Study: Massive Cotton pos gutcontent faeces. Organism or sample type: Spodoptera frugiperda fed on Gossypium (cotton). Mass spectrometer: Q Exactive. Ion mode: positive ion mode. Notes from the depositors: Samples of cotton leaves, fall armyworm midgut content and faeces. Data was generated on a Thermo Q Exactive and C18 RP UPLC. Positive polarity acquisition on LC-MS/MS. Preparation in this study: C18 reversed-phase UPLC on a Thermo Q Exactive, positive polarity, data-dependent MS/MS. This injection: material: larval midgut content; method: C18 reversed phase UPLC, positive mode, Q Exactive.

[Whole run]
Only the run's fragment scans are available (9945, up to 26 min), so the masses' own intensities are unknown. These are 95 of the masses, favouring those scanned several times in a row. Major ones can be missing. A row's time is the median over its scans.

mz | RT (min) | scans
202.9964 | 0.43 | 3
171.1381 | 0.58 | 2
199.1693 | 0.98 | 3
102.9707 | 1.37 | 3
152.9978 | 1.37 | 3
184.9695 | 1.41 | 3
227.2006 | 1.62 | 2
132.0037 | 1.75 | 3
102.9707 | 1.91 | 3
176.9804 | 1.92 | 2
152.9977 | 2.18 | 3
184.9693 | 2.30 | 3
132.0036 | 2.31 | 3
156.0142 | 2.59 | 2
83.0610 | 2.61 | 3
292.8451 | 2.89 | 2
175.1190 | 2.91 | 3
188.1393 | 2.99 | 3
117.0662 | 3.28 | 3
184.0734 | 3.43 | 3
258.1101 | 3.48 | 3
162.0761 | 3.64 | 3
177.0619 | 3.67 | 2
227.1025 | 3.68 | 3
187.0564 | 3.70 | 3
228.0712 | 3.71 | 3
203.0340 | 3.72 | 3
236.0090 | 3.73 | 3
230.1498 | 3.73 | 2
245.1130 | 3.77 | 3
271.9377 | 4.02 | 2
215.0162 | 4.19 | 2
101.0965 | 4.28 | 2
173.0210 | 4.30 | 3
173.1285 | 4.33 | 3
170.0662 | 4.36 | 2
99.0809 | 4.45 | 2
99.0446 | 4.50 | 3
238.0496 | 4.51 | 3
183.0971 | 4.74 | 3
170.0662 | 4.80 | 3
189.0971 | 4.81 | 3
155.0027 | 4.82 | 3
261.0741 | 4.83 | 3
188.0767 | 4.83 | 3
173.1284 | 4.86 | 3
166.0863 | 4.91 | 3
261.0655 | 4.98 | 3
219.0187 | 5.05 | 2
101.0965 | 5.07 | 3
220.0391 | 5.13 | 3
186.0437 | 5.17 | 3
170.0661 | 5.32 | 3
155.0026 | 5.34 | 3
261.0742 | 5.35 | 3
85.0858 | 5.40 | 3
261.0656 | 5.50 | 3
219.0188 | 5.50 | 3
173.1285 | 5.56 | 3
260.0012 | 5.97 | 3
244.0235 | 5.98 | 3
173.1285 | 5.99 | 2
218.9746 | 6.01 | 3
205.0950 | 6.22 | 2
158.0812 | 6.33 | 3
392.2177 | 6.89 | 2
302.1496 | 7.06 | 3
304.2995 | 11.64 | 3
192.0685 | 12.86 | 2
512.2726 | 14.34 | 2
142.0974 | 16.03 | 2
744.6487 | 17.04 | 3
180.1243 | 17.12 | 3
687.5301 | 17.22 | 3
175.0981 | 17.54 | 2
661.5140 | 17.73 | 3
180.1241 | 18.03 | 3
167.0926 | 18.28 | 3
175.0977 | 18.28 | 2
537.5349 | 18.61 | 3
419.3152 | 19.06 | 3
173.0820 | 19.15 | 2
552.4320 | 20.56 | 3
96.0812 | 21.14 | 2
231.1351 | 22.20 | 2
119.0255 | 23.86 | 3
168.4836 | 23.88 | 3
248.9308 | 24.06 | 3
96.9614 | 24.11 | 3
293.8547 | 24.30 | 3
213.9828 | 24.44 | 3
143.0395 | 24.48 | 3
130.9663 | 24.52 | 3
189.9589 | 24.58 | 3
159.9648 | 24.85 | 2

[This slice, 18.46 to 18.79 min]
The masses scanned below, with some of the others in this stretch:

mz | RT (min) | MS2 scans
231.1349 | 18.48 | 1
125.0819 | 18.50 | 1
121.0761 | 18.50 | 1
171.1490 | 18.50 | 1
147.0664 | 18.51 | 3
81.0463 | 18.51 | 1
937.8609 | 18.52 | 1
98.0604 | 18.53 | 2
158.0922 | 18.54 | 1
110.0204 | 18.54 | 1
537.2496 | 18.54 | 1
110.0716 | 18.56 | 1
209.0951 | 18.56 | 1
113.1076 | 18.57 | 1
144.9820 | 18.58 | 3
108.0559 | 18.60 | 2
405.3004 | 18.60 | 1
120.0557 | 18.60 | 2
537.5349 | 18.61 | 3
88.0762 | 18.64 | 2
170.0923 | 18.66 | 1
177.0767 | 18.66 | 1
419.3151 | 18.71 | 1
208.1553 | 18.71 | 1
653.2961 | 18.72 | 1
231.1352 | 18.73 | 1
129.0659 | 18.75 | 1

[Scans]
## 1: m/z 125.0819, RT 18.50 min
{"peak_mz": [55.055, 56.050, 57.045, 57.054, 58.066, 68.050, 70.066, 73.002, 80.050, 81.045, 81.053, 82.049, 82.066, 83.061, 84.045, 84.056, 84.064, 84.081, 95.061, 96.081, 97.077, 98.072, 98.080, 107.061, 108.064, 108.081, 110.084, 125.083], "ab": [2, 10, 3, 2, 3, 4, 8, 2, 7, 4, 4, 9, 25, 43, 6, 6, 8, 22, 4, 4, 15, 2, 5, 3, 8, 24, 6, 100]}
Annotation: Low-mass fragments fit 97.077 C5H9N2+, 95.061 C5H7N2+, 83.061 C4H7N2+, 82.066 C5H8N+, 81.045 C4H5N2+, 80.050 C5H6N+, 70.066 C4H8N+, 68.050 C4H6N+, 58.066 C3H8N+, 57.045 C2H5N2+, 56.050 C3H6N+. No confident formula. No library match.

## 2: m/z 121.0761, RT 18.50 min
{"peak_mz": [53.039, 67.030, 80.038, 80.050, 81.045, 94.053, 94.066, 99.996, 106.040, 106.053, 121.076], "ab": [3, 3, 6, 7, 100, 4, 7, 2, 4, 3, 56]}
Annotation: The ion is C7H9N2+. Estimated probability 0.97.
Peak assignments: 80.050 C5H6N+ (C2H3N lost) | 81.045 C4H5N2+ (C3H4 lost) | 94.066 C6H8N+ (HCN lost) | 121.076 C7H9N2+ precursor

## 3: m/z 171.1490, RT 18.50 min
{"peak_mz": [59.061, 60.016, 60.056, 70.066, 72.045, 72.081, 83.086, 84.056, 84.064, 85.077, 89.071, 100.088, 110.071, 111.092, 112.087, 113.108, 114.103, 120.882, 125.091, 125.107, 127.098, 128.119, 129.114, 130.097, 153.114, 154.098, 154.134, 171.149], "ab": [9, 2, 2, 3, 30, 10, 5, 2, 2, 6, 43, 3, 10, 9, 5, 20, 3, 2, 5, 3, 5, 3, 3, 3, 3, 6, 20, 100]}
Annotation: Tentatively 3-Cyclohexyl-1,1-dimethylurea, CN(C)C(=O)NC1CCCCC1 (C9H18N2O, [M+H]+). Estimated probability 0.65.
Structure candidates for C9H18N2O [M+H]+, most likely first: 3-Cyclohexyl-1,1-dimethylurea, CN(C)C(=O)NC1CCCCC1: 65% | something else: 35%
Peak assignments: 59.061 C2H7N2+ | 70.066 C4H8N+ | 72.045 C3H6NO+ (C6H13N lost) | 72.081 C4H10N+ (C5H9NO lost) | 83.086 C6H11+ (C3H8N2O lost) | 85.077 C4H9N2+ (C5H10O lost) | 89.071 C3H9N2O+ (C6H10 lost) | 111.092 C6H11N2+ (C3H8O lost) | 113.108 C6H13N2+ (C3H6O lost) | 125.107 C7H13N2+ (C2H6O lost) | 171.149 C9H19N2O+ precursor

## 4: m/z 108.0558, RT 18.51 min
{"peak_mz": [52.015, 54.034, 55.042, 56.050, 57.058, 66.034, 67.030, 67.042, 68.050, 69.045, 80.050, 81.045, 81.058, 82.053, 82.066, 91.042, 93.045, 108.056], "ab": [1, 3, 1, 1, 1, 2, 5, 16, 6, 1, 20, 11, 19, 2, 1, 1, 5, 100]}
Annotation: C5H6N3+; most likely C5H5N3 as [M+H]+. No structure assigned.

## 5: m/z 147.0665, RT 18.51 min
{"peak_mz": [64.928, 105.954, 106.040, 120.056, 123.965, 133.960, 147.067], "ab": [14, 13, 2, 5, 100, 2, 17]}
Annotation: The ion is C7H7N4+. Possibly formed in the source. Much of the strong signal is not assigned to this ion.

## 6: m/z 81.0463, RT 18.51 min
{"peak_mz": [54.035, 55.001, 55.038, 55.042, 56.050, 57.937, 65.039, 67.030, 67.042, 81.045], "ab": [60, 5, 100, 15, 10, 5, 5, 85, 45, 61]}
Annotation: C4H5N2+; most likely C4H4N2 as [M+H]+. No structure assigned. Estimated probability 0.78.
Peak assignments: 54.035 C3H4N+ (HCN lost) | 67.030 C3H3N2+ (CH2 lost) | 81.045 C4H5N2+ precursor

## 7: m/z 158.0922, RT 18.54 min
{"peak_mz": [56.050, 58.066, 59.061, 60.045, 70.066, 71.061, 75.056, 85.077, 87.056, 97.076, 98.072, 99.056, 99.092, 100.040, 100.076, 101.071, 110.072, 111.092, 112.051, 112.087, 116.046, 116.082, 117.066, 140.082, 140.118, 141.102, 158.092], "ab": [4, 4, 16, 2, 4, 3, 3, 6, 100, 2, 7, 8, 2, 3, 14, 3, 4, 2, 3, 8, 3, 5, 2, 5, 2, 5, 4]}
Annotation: The ion is C6H12N3O2+. Estimated probability 0.99.
Peak assignments: 59.061 C2H7N2+ (C4H5NO2 lost) | 70.066 C4H8N+ (C2H4N2O2 lost) | 85.077 C4H9N2+ (C2H3NO2 lost) | 87.056 C3H7N2O+ (C3H5NO lost) | 98.072 C4H8N3+ (C2H4O2 lost) | 99.056 C4H7N2O+ (C2H5NO lost) | 100.076 C5H10NO+ (CH2N2O lost) | 112.087 C5H10N3+ (CH2O2 lost) | 116.082 C4H10N3O+ (C2H2O lost) | 140.082 C6H10N3O+ (H2O lost) | 158.092 C6H12N3O2+ precursor

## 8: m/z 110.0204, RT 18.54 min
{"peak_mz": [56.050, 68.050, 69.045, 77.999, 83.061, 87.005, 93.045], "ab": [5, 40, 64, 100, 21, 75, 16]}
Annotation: No confident formula. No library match.

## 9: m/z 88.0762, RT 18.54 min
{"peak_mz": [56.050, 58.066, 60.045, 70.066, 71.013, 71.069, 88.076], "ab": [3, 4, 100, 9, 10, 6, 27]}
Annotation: C4H10NO+; most likely C4H9NO as [M+H]+. No structure assigned. Estimated probability 0.78.
Structure candidates for C4H9NO [M+H]+, most likely first: N-ethylacetamide, CCNC(C)=O: 27% | Butyramide, CCCC(N)=O: 8% | something else: 65%
Peak assignments: 60.045 C2H6NO+ (C2H4 lost) | 70.066 C4H8N+ (H2O lost) | 88.076 C4H10NO+ precursor

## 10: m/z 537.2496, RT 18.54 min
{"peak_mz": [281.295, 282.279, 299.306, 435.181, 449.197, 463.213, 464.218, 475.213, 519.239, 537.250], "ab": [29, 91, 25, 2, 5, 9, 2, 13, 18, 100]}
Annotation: Neutral losses: H2O to 519.239. Ranked ion formulas (unconfirmed): C23H41N2O10S+ 0.12. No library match.

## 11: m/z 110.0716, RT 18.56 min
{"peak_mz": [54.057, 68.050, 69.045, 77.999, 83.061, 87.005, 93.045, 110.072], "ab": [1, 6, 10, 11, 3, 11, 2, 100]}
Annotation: The ion is C5H8N3+.

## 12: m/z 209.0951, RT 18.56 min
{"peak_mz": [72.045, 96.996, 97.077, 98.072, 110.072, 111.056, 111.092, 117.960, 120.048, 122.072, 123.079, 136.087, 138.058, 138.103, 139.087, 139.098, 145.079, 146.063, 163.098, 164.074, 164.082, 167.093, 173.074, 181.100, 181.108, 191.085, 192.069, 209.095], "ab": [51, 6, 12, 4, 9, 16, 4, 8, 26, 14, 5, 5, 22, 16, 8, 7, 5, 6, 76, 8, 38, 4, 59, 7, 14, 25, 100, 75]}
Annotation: Tentative composition C7H17N2O3S+. This spectrum alone may not be enough to confirm it. Estimated probability 0.82.
Peak assignments: 72.045 C3H6NO+ | 96.996 CH5O3S+ | 97.077 C5H9N2+ | 111.056 C5H7N2O+ | 111.092 C6H11N2+ | 120.048 C4H10NOS+ (C3H7NO2 lost) | 138.058 C4H12NO2S+ (C3H5NO lost) | 139.087 C7H11N2O+ | 145.079 C6H13N2S+ (CH2O2 + H2O lost) | 146.063 C6H12NOS+ (CH5NO2 lost) | 164.074 C6H14NO2S+ (CH3NO lost) | 173.074 C7H13N2OS+ (2 H2O lost) | 181.100 C6H17N2O2S+ (CO lost) | 191.085 C7H15N2O2S+ (H2O lost) | 192.069 C7H14NO3S+ (NH3 lost) | 209.095 C7H17N2O3S+ precursor

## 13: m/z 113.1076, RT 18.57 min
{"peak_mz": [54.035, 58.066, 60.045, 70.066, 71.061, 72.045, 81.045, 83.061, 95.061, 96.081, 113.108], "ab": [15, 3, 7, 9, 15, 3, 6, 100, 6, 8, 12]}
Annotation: The ion is C6H13N2+. Estimated probability 1.00.
Peak assignments: 54.035 C3H4N+ (C3H9N lost) | 70.066 C4H8N+ (C2H5N lost) | 71.061 C3H7N2+ (C3H6 lost) | 83.061 C4H7N2+ (C2H6 lost) | 96.081 C6H10N+ (NH3 lost) | 113.108 C6H13N2+ precursor

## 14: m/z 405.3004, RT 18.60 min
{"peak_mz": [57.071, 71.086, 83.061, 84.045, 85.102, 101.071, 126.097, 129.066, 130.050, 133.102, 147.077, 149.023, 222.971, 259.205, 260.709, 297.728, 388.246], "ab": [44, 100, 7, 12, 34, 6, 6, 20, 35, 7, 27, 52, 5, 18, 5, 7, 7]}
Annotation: The ion is C25H41O4+. Estimated probability 0.91.
Structure candidates for C25H40O4 [M+H]+, most likely first: CC(C)CCCCCCOC(=O)c1ccccc1C(=O)OCCCCCC(C)C: 16% | 2-O-(6-methylheptyl) 1-O-nonyl benzene-1,2-dicarboxylate, CCCCCCCCCOC(=O)c1ccccc1C(=O)OCCCCCC(C)C: 5% | 2-(14-methylhexadecoxycarbonyl)benzoic acid, CCC(C)CCCCCCCCCCCCCOC(=O)c1ccccc1C(=O)O: 3% | 2-(15-methylhexadecoxycarbonyl)benzoic acid, CC(C)CCCCCCCCCCCCCCOC(=O)c1ccccc1C(=O)O: 3% | something else: 73%
Peak assignments: 57.071 C4H9+ | 71.086 C5H11+ | 85.102 C6H13+ | 133.102 C10H13+ | 149.023 C8H5O3+ | 259.205 C18H27O+

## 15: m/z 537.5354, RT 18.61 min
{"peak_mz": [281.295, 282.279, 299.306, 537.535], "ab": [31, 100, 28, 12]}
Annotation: [M+H]+ of C34H68N2O2; probably N-[2-(hexadecanoylamino)ethyl]hexadecanamide, CCCCCCCCCCCCCCCC(=O)NCCNC(=O)CCCCCCCCCCCCCCC or a near isomer. Estimated probability 0.73. Class: Fatty Acyls.
Peak assignments: 281.295 C18H37N2+ | 282.279 C18H36NO+ | 299.306 C18H39N2O+ | 537.535 C34H69N2O2+ precursor

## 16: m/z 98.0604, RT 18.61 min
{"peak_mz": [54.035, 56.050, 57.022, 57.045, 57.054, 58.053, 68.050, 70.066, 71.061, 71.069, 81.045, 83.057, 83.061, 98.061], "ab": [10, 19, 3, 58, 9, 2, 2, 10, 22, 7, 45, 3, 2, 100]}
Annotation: Neutral losses: CO to 70.066, C2H2O to 56.050. Low-mass fragments fit 70.066 C4H8N+, 57.045 C2H5N2+, 56.050 C3H6N+, 54.035 C3H4N+. No confident formula. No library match.

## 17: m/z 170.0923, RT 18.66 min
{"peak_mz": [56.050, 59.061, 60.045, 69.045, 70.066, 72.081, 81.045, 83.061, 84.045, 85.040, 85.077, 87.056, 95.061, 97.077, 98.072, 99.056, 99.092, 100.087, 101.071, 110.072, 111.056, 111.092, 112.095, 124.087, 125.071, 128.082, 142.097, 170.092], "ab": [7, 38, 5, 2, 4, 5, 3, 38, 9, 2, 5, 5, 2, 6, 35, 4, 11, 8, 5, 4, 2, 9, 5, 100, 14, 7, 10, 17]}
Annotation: The ion is C7H12N3O2+. Estimated probability 1.00.
Peak assignments: 56.050 C3H6N+ | 59.061 C2H7N2+ | 60.045 C2H6NO+ | 70.066 C4H8N+ | 72.081 C4H10N+ (C3H2N2O2 lost) | 83.061 C4H7N2+ (C3H5NO2 lost) | 84.045 C4H6NO+ (C3H6N2O lost) | 85.077 C4H9N2+ (C3H3NO2 lost) | 87.056 C3H7N2O+ (C4H5NO lost) | 97.077 C5H9N2+ (C2H3NO2 lost) | 98.072 C4H8N3+ (C3H4O2 lost) | 99.092 C5H11N2+ (C2HNO2 lost) | 100.087 C4H10N3+ (C3H2O2 lost) | 101.071 C4H9N2O+ (C3H3NO lost) | 110.072 C5H8N3+ (C2H4O2 lost) | 111.092 C6H11N2+ (CHNO2 lost) | 124.087 C6H10N3+ (CH2O2 lost) | 125.071 C6H9N2O+ (CH3NO lost) | 128.082 C5H10N3O+ (C2H2O lost) | 142.097 C6H12N3O+ (CO lost) | 170.092 C7H12N3O2+ precursor

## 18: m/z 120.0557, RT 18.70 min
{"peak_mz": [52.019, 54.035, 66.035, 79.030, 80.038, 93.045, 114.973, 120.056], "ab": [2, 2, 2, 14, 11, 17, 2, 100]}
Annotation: The ion is C6H6N3+. Estimated probability 1.00.
Peak assignments: 52.019 C3H2N+ (C3H4N2 lost) | 54.035 C3H4N+ (C3H2N2 lost) | 66.035 C4H4N+ (C2H2N2 lost) | 79.030 C4H3N2+ (C2H3N lost) | 80.038 C4H4N2+• | 93.045 C5H5N2+ (HCN lost) | 120.056 C6H6N3+ precursor

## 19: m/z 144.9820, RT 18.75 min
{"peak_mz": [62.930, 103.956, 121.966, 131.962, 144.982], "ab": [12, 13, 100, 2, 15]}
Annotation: Likely inorganic or metal-containing ion. Estimated probability 0.80.

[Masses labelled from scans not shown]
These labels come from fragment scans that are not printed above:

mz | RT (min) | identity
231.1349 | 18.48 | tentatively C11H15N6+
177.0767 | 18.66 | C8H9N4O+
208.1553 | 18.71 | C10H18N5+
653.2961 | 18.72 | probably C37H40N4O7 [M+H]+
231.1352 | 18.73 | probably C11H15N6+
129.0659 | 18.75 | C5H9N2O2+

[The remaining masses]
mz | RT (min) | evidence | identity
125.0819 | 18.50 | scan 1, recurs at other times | no label (perhaps background, or a peak's tail)
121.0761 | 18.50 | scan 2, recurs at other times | C7H9N2+ (perhaps background, or a peak's tail)
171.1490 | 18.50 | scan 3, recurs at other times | tentatively 3-Cyclohexyl-1,1-dimethylurea, C9H18N2O [M+H]+ (perhaps background, or a peak's tail)
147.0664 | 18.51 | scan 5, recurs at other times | probably C7H7N4+ (the spectrum may be mixed) (perhaps background, or a peak's tail)
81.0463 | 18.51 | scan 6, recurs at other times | probably C4H4N2 [M+H]+ (perhaps background, or a peak's tail)
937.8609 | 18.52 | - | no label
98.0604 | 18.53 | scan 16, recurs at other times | no label (perhaps background, or a peak's tail)
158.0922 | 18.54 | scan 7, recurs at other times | C6H12N3O2+ (perhaps background, or a peak's tail)
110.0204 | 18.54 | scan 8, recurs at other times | no label (perhaps background, or a peak's tail)
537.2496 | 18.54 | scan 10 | no label
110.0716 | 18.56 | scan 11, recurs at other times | probably C5H8N3+ (perhaps background, or a peak's tail)
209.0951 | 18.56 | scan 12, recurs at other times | tentatively C7H17N2O3S+ (perhaps background, or a peak's tail)
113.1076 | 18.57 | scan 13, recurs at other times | C6H13N2+ (perhaps background, or a peak's tail)
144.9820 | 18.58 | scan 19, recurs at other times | probably an inorganic or metal-containing ion (perhaps background, or a peak's tail)
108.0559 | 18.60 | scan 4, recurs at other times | probably C5H5N3 [M+H]+ (perhaps background, or a peak's tail)
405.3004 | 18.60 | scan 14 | C25H41O4+
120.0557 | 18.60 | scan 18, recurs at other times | C6H6N3+ (perhaps background, or a peak's tail)
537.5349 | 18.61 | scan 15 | likely N-[2-(hexadecanoylamino)ethyl]hexadecanamide or an isomer, C34H68N2O2 [M+H]+, usually a lab contaminant
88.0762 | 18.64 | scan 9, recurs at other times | probably C4H9NO [M+H]+ (perhaps background, or a peak's tail)
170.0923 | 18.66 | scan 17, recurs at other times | C7H12N3O2+ (perhaps background, or a peak's tail)
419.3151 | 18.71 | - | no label